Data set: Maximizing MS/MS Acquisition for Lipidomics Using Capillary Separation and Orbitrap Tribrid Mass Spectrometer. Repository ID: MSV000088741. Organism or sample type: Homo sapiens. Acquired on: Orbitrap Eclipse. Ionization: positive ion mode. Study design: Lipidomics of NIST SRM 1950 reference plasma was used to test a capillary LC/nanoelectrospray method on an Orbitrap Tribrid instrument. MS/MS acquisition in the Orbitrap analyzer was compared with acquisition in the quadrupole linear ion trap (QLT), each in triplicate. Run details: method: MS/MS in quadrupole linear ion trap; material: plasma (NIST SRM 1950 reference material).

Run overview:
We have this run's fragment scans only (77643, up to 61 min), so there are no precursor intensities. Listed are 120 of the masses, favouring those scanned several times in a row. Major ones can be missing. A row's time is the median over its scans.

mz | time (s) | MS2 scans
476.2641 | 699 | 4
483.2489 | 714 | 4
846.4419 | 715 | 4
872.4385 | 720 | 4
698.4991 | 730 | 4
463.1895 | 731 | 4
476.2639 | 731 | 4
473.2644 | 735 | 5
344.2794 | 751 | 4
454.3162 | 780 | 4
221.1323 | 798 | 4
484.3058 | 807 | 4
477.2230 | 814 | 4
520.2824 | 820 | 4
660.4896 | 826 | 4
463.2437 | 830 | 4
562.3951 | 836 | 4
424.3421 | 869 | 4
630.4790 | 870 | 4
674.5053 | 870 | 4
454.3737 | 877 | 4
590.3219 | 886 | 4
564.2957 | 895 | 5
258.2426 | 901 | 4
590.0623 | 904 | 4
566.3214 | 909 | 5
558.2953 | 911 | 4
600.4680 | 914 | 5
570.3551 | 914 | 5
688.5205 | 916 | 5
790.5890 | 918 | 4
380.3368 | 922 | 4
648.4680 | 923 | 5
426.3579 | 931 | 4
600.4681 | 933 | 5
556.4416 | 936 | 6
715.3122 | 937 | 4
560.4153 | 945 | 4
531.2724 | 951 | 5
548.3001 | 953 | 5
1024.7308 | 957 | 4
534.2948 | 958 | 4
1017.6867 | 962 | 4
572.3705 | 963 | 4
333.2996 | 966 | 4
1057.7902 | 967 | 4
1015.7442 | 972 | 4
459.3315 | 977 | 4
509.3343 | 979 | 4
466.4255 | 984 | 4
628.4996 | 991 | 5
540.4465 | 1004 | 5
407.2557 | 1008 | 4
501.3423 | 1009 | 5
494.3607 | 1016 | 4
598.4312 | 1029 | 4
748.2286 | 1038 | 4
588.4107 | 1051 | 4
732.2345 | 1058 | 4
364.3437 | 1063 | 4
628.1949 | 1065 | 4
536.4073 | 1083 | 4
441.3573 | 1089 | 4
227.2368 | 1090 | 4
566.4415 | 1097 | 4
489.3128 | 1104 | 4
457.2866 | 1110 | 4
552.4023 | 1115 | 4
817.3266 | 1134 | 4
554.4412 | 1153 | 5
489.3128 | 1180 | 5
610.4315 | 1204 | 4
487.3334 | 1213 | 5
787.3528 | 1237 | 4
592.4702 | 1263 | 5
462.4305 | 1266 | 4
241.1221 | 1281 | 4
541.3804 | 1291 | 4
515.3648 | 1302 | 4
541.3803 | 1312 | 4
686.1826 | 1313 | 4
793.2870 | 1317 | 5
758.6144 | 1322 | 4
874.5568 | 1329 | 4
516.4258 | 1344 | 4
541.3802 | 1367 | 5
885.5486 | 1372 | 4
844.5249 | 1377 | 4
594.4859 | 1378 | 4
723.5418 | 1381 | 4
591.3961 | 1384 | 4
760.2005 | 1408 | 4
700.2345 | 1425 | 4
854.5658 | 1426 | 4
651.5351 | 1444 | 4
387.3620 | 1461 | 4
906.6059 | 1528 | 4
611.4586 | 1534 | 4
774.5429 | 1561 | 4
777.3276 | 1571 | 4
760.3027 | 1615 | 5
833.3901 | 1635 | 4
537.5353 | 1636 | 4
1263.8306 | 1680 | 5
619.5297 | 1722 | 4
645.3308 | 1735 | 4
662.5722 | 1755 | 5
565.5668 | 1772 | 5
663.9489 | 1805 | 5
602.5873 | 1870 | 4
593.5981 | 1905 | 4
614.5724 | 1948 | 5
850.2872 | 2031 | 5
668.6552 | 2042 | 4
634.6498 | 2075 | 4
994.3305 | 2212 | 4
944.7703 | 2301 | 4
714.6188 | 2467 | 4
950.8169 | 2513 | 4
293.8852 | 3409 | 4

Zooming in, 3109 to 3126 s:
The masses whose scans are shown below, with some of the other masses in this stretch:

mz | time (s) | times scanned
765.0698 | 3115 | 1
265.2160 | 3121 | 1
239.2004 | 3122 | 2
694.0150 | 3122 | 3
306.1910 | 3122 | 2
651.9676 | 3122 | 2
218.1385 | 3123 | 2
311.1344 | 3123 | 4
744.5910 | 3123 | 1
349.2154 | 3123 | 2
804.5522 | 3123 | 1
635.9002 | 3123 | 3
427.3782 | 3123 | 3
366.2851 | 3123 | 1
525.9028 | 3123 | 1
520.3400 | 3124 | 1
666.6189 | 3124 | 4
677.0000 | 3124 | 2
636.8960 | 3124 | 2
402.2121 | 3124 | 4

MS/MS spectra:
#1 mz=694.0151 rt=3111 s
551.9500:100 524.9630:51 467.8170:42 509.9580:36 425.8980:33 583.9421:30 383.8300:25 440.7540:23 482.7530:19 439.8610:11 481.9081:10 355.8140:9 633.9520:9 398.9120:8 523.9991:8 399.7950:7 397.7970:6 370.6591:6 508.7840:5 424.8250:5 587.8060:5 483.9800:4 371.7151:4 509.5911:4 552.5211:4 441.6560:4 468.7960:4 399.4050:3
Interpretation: Likely inorganic or metal-containing ion. Confidence 0.65.

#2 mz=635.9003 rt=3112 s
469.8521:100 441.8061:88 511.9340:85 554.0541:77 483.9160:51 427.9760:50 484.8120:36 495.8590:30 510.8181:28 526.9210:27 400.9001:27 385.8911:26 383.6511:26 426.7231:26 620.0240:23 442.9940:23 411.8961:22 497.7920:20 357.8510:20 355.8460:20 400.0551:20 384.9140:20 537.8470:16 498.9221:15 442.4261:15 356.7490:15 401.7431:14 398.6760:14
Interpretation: Likely inorganic or metal-containing ion. Confidence 0.65.

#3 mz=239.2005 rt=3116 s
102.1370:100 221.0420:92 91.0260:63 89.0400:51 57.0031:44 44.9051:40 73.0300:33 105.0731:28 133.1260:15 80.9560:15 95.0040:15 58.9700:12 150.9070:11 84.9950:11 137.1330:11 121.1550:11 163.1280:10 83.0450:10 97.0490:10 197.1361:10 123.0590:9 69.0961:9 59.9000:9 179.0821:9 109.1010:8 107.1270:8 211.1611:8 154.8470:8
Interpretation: Ion formula probably C15H27O2+. Much of the strong signal is not assigned to this ion.

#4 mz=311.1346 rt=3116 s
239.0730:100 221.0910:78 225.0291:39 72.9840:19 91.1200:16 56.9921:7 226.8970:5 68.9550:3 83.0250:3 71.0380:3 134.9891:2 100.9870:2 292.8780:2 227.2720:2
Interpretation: Likely siloxane background ion. A better scan would help confirm this. Confidence 0.93.

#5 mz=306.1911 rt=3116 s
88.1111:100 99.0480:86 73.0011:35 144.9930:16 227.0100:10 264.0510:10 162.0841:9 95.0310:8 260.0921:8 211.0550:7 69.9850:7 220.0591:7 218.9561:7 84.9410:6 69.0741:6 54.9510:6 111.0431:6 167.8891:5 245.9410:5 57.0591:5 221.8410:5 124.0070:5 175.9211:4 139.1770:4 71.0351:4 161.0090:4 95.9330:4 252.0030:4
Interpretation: Ion formula probably C14H28NO6+. Much of the strong signal is not assigned to this ion.

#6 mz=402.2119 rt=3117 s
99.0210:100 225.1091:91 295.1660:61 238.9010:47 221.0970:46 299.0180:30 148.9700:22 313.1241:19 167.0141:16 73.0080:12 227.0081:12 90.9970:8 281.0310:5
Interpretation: Likely siloxane background ion. A better scan would help confirm this. Confidence 0.93.

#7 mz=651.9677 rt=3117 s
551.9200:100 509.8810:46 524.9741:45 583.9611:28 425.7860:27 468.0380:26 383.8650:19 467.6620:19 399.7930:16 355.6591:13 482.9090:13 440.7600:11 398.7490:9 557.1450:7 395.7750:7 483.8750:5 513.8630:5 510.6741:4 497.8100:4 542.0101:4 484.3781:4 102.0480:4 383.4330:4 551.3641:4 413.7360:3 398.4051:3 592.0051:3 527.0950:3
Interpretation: Likely inorganic or metal-containing ion. Confidence 0.65.

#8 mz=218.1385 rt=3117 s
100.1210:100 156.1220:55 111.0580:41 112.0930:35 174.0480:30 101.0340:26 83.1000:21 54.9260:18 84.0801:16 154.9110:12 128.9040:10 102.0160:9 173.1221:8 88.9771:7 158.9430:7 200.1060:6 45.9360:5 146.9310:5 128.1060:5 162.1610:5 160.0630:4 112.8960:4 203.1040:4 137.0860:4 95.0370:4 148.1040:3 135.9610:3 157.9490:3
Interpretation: Ion formula probably C10H20NO4+. Much of the strong signal is not assigned to this ion.

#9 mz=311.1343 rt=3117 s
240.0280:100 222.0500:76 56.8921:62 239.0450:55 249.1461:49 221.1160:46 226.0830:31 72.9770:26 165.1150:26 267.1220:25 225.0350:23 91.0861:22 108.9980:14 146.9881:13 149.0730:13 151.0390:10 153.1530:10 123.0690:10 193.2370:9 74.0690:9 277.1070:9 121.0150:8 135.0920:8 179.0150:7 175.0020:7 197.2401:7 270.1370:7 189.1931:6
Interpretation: Likely siloxane background ion. A better scan would help confirm this. Confidence 0.93.

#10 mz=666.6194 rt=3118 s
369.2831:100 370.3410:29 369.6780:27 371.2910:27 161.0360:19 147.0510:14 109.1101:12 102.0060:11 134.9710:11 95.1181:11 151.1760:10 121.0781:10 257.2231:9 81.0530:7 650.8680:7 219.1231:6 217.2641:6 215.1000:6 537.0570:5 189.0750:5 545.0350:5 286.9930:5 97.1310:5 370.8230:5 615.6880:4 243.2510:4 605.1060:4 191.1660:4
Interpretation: Ion formula probably C45H80NO2+. A better scan would help confirm this. Much of the strong signal is not assigned to this ion.

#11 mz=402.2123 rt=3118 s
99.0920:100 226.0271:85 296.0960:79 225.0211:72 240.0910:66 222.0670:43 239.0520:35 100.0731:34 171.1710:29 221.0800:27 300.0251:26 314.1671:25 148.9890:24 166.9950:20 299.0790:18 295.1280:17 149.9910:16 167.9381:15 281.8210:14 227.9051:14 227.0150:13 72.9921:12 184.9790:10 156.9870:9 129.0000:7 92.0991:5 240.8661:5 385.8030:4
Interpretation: Likely siloxane background ion. A better scan would help confirm this. Confidence 0.93.

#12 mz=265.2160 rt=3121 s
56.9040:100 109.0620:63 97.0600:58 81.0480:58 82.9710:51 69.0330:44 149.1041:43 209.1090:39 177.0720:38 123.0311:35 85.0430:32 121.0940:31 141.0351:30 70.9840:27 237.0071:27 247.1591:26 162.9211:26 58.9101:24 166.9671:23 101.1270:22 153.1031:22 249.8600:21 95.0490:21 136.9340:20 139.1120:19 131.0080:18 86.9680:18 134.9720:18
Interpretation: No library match. No formula scored well.

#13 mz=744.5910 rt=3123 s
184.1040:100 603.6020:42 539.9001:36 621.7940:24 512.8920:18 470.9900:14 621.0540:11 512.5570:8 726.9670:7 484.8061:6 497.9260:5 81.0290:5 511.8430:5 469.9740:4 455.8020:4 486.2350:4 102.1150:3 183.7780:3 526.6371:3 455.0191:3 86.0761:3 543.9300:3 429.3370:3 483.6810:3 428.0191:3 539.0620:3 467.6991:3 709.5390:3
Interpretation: Ion formula probably C42H83NO7P+. A better scan would help confirm this. Much of the strong signal is not assigned to this ion.

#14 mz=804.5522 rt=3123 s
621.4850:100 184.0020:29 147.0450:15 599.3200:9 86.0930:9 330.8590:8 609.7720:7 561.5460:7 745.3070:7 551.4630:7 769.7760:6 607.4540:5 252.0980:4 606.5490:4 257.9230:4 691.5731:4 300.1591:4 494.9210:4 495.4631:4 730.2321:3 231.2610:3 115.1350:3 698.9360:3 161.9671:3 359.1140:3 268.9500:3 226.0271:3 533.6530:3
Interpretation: Ion C44H80NNaO8P+, likely [M+Na]+ of C44H80NO8P; structure open. Confidence 0.90. Class: Glycerophospholipids.
Annotated peaks:
551.4630 = C32H64NaO5+

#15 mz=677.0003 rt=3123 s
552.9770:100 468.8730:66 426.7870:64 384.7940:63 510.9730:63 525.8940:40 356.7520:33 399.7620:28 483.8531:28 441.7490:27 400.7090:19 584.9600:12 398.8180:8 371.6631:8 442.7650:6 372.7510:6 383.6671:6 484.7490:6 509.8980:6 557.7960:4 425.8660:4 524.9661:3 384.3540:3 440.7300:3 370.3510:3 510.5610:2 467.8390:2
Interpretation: Likely inorganic or metal-containing ion. Confidence 0.65.

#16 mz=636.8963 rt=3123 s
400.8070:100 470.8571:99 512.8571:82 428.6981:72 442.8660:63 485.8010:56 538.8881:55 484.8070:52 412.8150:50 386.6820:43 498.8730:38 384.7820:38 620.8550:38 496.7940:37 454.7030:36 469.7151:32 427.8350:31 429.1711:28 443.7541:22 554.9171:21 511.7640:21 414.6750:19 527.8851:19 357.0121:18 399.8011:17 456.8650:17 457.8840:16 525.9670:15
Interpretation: Likely inorganic or metal-containing ion. Confidence 0.65.

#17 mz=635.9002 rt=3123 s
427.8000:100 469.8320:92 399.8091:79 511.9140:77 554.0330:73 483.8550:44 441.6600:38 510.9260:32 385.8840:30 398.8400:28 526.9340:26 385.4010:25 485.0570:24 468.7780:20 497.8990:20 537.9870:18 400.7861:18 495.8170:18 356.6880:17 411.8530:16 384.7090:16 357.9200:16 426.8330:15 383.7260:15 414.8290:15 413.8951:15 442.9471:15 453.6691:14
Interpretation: Likely inorganic or metal-containing ion. Confidence 0.65.

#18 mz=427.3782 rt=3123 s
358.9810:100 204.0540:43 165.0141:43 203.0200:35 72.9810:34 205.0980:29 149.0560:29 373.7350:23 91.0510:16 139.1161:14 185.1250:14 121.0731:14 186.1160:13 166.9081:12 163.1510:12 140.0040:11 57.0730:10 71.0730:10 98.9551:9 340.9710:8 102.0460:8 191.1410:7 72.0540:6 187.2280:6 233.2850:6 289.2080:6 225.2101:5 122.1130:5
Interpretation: The ion is C26H51O4+. A better scan would help confirm this. Much of the strong signal is not assigned to this ion.

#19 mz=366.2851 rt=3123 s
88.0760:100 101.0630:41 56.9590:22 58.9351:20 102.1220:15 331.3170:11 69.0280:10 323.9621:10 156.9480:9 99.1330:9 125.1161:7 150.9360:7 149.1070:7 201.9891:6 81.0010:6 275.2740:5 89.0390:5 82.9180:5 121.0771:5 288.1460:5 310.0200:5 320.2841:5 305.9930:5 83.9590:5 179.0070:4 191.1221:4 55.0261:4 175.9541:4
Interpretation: Ion formula probably C18H40NO6+.

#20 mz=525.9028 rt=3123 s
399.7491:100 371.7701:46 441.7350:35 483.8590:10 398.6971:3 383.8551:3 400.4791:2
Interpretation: Likely inorganic or metal-containing ion. Confidence 0.65.

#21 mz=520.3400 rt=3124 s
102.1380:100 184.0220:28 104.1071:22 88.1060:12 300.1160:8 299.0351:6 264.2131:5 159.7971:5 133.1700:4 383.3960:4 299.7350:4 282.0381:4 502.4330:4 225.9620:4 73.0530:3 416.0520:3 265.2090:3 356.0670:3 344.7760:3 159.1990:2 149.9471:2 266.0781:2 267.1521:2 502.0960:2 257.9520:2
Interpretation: Ion formula probably C26H51NO7P+. Much of the strong signal is not assigned to this ion.

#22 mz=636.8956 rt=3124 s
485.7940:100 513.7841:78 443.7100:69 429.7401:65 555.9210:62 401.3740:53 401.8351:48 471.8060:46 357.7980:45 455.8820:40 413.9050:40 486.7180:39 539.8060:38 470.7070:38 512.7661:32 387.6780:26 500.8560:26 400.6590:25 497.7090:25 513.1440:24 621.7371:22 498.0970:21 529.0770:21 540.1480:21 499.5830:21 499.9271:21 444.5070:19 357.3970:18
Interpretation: Likely inorganic or metal-containing ion. Confidence 0.65.

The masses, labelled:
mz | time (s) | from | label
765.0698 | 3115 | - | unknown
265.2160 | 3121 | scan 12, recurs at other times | unknown (perhaps background, or a peak's tail)
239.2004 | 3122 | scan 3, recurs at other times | tentatively C15H27O2+ (the spectrum may be mixed) (perhaps background, or a peak's tail)
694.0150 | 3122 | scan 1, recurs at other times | probably an inorganic or metal-containing ion (perhaps background, or a peak's tail)
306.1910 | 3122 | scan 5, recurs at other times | tentatively C14H28NO6+ (the spectrum may be mixed) (perhaps background, or a peak's tail)
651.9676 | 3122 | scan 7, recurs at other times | probably an inorganic or metal-containing ion (perhaps background, or a peak's tail)
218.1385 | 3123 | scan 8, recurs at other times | tentatively C10H20NO4+ (the spectrum may be mixed) (perhaps background, or a peak's tail)
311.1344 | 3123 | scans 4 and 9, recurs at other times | probably a siloxane background ion (perhaps background, or a peak's tail)
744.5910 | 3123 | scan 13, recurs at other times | tentatively C42H83NO7P+ (the spectrum may be mixed) (perhaps background, or a peak's tail)
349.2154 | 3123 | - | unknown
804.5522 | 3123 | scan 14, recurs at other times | probably C44H80NO8P [M+Na]+ (perhaps background, or a peak's tail)
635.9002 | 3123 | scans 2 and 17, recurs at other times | probably an inorganic or metal-containing ion (perhaps background, or a peak's tail)
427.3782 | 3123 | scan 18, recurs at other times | probably C26H51O4+ (the spectrum may be mixed) (perhaps background, or a peak's tail)
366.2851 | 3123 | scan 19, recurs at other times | tentatively C18H40NO6+ (perhaps background, or a peak's tail)
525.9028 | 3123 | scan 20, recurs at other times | probably an inorganic or metal-containing ion (perhaps background, or a peak's tail)
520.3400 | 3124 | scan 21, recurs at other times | tentatively C26H51NO7P+ (the spectrum may be mixed) (perhaps background, or a peak's tail)
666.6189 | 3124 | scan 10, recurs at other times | tentatively C45H80NO2+ (the spectrum may be mixed) (perhaps background, or a peak's tail)
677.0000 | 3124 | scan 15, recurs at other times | probably an inorganic or metal-containing ion (perhaps background, or a peak's tail)
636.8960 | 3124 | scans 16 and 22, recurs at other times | probably an inorganic or metal-containing ion (perhaps background, or a peak's tail)
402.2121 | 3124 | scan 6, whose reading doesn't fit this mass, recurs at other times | unknown (perhaps background, or a peak's tail)